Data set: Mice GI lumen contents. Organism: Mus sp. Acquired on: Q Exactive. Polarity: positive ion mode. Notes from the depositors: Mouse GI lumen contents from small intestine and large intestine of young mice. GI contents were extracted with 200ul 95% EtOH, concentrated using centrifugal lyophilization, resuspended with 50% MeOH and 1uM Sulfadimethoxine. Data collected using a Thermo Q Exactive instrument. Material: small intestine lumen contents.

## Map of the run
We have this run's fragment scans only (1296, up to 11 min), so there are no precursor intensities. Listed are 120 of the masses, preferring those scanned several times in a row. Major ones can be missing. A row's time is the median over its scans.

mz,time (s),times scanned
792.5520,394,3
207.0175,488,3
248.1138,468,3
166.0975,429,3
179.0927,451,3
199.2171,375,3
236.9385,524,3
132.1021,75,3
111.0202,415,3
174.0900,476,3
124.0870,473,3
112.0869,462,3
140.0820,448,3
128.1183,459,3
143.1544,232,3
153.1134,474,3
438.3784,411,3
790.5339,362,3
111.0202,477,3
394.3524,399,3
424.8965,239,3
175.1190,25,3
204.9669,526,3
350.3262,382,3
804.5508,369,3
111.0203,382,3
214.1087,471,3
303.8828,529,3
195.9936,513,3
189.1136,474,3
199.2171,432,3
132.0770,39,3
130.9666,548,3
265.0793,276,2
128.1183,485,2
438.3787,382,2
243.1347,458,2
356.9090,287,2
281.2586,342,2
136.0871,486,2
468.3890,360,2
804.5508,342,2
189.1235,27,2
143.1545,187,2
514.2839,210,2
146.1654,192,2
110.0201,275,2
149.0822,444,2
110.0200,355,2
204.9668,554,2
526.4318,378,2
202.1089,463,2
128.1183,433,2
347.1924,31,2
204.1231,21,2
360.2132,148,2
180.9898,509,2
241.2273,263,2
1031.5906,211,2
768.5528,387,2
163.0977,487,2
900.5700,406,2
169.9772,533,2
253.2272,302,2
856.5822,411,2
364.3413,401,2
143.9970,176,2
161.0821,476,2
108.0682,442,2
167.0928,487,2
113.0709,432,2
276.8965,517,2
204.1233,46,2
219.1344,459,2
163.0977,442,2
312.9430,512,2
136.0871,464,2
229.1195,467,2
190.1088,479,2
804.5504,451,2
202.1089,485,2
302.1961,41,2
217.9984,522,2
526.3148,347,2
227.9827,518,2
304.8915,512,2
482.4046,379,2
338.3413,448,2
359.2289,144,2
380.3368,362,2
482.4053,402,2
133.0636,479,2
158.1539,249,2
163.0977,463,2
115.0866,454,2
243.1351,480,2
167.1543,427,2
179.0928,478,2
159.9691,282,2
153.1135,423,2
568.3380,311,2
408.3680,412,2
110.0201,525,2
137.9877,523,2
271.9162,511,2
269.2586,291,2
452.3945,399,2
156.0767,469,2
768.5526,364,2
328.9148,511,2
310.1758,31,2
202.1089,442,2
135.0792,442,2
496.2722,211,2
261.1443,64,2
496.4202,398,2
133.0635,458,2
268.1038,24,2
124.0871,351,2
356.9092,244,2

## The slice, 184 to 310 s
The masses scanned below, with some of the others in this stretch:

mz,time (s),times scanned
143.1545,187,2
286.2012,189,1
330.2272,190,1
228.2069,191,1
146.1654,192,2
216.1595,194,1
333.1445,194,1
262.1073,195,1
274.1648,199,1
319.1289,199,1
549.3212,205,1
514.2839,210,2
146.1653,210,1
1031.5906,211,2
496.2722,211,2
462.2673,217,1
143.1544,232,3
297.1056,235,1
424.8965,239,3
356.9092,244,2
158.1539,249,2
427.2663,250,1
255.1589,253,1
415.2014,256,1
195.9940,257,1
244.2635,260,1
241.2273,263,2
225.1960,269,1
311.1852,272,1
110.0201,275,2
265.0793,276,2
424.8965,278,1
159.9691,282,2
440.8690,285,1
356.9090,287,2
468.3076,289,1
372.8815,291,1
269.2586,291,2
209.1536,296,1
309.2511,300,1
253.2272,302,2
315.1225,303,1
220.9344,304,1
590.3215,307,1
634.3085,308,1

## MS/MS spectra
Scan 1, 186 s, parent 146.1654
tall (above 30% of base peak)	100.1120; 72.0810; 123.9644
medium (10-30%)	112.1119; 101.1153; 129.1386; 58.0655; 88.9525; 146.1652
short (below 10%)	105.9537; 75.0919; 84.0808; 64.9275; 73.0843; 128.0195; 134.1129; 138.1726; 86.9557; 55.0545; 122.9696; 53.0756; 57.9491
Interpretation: Best structure, with high confidence: spermidine, NCCCCNCCCN (C7H19N3, [M+H]+). Likely class: Organonitrogen compounds.
Peak assignments:
- 146.1652 C7H20N3+ (precursor)
- 129.1386 C7H17N2+ loss of NH3
- 100.1120 C6H14N+ loss of CH6N2
- 75.0919 C3H11N2+ loss of C4H9N
- 72.0810 C4H10N+ from *CCCCN
- 58.0655 C3H8N+ loss of C4H12N2
- 55.0545 C4H7+
Structure candidates for C7H19N3 [M+H]+, most likely first:
- spermidine, NCCCCNCCCN, p=94%
- other, p=6%

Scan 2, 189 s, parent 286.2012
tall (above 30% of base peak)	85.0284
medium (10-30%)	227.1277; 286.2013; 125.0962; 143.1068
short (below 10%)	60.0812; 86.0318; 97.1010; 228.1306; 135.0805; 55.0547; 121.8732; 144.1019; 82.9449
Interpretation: The ion is C15H28NO4+. Likely class: Fatty Acyls.
Peak assignments:
- 286.2013 C15H28NO4+ (precursor)
- 227.1277 C12H19O4+ loss of C3H9N
- 143.1068 C8H15O2+
- 125.0962 C8H13O+
- 97.1010 C7H13+
- 85.0284 C4H5O2+
- 60.0812 C3H10N+

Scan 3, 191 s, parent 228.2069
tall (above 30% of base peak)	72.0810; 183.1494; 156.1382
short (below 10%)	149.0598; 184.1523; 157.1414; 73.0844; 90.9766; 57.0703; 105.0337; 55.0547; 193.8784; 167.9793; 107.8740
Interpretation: The ion is C12H26N3O+.
Peak assignments:
- 183.1494 C10H19N2O+ loss of C2H7N
- 156.1382 C9H18NO+ loss of C3H8N2
- 72.0810 C4H10N+

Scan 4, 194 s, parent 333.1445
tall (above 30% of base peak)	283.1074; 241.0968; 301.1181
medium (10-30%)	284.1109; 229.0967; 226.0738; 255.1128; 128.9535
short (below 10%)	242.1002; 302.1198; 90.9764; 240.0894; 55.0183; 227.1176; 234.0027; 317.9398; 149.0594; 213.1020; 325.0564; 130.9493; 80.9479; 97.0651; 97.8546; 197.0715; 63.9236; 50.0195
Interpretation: C17H21N2O5+; most likely C17H20N2O5 as [M+H]+. No structure assigned.
Peak assignments:
- 301.1181 C16H17N2O4+ loss of CH4O
- 283.1074 C16H15N2O3+
- 255.1128 C15H15N2O2+ loss of C2H6O3
- 241.0968 C14H13N2O2+ loss of C3H8O3
- 229.0967 C13H13N2O2+
- 227.1176 C14H15N2O+
- 226.0738 C13H10N2O2+•
- 55.0183 C3H3O+

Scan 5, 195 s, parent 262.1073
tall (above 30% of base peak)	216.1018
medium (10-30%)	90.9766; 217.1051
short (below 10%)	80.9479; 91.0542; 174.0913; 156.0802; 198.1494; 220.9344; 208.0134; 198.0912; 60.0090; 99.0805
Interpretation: The ion is C14H16NO4+.
Peak assignments:
- 216.1018 C13H14NO2+ loss of CH2O2
- 174.0913 C11H12NO+ loss of C3H4O3
- 156.0802 C11H10N+
- 91.0542 C7H7+

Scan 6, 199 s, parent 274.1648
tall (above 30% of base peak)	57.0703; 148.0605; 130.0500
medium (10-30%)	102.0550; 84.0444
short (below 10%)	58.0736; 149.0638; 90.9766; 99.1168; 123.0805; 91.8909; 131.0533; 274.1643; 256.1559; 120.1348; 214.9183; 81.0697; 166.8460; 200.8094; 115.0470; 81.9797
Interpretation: C13H24NO5+; most likely C13H23NO5 as [M+H]+. No structure assigned.
Peak assignments:
- 274.1643 C13H24NO5+ (precursor)
- 148.0605 C5H10NO4+
- 130.0500 C5H8NO3+
- 102.0550 C4H8NO2+
- 84.0444 C4H6NO+
- 57.0703 C4H9+
Structure candidates for C13H23NO5 [M+H]+, most likely first:
- 2-(2-propylpentanoylamino)pentanedioic acid, CCCC(CCC)C(=O)NC(CCC(=O)O)C(=O)O, p=23%
- 2-(2-ethylhexanoylamino)pentanedioic acid, CCCCC(CC)C(=O)NC(CCC(=O)O)C(=O)O, p=6%
- Glu-C8:0, CCCCCCCC(=O)NC(CCC(=O)O)C(=O)O, p=4%
- other, p=67%

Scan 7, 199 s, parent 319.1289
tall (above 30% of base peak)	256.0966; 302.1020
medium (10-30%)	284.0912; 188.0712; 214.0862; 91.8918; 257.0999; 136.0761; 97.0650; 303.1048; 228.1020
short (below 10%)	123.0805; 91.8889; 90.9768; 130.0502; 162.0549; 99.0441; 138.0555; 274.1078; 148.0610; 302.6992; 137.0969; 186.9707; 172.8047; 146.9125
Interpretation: The ion is C16H19N2O5+.
Peak assignments:
- 302.1020 C16H16NO5+ loss of NH3
- 284.0912 C16H14NO4+ loss of H2O + NH3
- 274.1078 C15H16NO4+ loss of CH3NO
- 256.0966 C15H14NO3+ loss of CH5NO2
- 228.1020 C14H14NO2+ loss of C2H5NO3
- 214.0862 C13H12NO2+
- 188.0712 C11H10NO2+
- 162.0549 C9H8NO2+
- 148.0610 C5H10NO4+
- 138.0555 C7H8NO2+
- 137.0969 C9H13O+
- 136.0761 C8H10NO+
- 130.0502 C5H8NO3+
- 123.0805 C8H11O+
- 99.0441 C5H7O2+
- 97.0650 C6H9O+

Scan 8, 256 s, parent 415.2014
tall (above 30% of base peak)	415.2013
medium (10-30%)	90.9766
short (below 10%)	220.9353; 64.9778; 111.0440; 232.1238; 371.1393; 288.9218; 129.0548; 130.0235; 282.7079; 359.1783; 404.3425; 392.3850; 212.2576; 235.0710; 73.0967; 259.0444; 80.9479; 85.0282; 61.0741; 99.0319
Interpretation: Small ions: 129.0548 C6H9O3+, 111.0440 C6H7O2+, 85.0282 C4H5O2+.

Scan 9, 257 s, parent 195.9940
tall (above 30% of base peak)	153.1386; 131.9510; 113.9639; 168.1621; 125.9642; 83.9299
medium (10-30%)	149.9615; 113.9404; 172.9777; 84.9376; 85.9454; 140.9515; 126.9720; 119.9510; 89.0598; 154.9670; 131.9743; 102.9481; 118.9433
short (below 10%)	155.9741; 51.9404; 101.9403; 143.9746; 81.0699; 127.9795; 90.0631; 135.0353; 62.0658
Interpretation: Reads as inorganic or metal-containing ion.

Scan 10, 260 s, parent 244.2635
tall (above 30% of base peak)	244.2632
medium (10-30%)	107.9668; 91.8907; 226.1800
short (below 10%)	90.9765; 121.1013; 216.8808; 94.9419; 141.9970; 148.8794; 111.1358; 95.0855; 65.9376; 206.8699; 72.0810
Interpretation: Tentative composition C15H34NO+. This scan alone may not settle the call.

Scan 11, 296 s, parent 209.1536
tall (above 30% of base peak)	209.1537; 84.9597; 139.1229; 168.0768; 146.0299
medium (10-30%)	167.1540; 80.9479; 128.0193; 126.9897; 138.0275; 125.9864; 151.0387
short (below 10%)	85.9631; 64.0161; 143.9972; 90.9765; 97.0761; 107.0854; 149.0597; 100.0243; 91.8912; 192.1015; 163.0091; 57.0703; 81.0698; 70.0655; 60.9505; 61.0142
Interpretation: Tentative composition C13H21O2+. This spectrum alone may not be enough to confirm it. Some main peaks are unassigned, so the spectrum may be mixed.

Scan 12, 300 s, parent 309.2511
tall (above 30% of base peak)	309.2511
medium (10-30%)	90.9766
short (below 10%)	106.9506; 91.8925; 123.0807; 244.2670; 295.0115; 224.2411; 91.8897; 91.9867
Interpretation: Tentative composition C16H34N2NaO2+. Another ion of the same compound would help confirm this.

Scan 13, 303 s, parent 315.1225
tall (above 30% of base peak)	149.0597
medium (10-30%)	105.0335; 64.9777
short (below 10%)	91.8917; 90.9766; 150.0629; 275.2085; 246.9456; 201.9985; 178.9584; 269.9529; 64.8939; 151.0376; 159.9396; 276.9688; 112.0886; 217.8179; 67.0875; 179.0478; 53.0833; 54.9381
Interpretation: C18H19O5+; most likely C18H18O5 as [M+H]+. No structure assigned. This scan alone may not settle the call.
Peak assignments:
- 149.0597 C9H9O2+
- 105.0335 C7H5O+
Structure candidates for C18H18O5 [M+H]+, most likely first:
- Diethylene glycol dibenzoate, O=C(OCCOCCOC(=O)c1ccccc1)c1ccccc1, p=26%
- other, p=74%

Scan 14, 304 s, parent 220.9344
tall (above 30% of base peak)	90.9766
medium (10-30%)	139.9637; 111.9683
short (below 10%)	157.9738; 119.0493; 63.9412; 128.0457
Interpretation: Reads as inorganic or metal-containing ion.

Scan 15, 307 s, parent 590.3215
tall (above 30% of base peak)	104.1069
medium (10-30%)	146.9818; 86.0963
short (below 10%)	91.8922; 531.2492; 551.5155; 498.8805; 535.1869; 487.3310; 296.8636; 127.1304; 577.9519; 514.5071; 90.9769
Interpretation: Tentatively the lipid LPC 22:6 (C30H50NO7P, [M+Na]+).
Peak assignments:
- 531.2492 C27H41NaO7P+ loss of C3H9N
- 487.3310 C28H49NaO3P+
- 146.9818 C2H5NaO4P+
- 104.1069 C5H14NO+
- 86.0963 C5H12N+

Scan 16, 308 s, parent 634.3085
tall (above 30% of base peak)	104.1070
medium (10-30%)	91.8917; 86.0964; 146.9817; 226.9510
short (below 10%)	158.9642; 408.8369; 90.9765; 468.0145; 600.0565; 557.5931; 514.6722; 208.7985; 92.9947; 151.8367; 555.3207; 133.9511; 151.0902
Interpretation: Small ions: 104.1070 C5H14NO+, 86.0964 C5H12N+. Often a marker: 104.1070 (choline); isomers are possible.

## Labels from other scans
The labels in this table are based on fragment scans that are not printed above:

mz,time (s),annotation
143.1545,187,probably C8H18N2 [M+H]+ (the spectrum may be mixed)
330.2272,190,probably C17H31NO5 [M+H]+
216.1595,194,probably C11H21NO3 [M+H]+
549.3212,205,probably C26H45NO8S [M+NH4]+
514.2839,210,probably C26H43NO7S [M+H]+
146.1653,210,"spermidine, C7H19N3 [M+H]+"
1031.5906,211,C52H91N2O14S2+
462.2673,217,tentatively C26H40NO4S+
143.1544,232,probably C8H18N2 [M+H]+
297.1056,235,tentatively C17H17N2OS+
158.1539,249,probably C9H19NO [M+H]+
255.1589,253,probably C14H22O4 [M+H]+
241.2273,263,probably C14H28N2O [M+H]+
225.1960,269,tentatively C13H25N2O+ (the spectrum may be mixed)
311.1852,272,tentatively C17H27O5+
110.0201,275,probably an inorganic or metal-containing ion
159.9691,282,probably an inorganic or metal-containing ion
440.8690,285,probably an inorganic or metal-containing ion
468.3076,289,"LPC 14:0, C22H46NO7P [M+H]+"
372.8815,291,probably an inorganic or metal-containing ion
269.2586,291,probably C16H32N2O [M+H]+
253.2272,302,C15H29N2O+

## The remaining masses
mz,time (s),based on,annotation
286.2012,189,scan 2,C15H28NO4+
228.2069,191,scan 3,C12H26N3O+
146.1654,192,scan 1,"spermidine, C7H19N3 [M+H]+"
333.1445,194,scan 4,probably C17H20N2O5 [M+H]+
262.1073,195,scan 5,C14H16NO4+
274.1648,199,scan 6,probably C13H23NO5 [M+H]+
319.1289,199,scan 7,C16H19N2O5+
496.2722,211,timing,probably [M+H-H2O]+ of the molecule that gives 514.2839 (C26H43NO7S)
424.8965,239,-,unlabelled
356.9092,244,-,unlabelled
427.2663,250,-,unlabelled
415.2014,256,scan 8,unlabelled
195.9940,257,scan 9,probably an inorganic or metal-containing ion
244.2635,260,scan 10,tentatively C15H34NO+
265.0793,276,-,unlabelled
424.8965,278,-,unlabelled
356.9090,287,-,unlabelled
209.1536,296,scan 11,tentatively C13H21O2+ (the spectrum may be mixed)
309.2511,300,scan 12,tentatively C16H34N2NaO2+
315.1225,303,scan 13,probably C18H18O5 [M+H]+
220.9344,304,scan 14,probably an inorganic or metal-containing ion
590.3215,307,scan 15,"tentatively LPC 22:6, C30H50NO7P [M+Na]+"
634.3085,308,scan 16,unlabelled

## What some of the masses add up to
- At 210 s, 2 masses probably come from one molecule, C26H43NO7S: 514.2839 [M+H]+ and 496.2722 [M+H-H2O]+.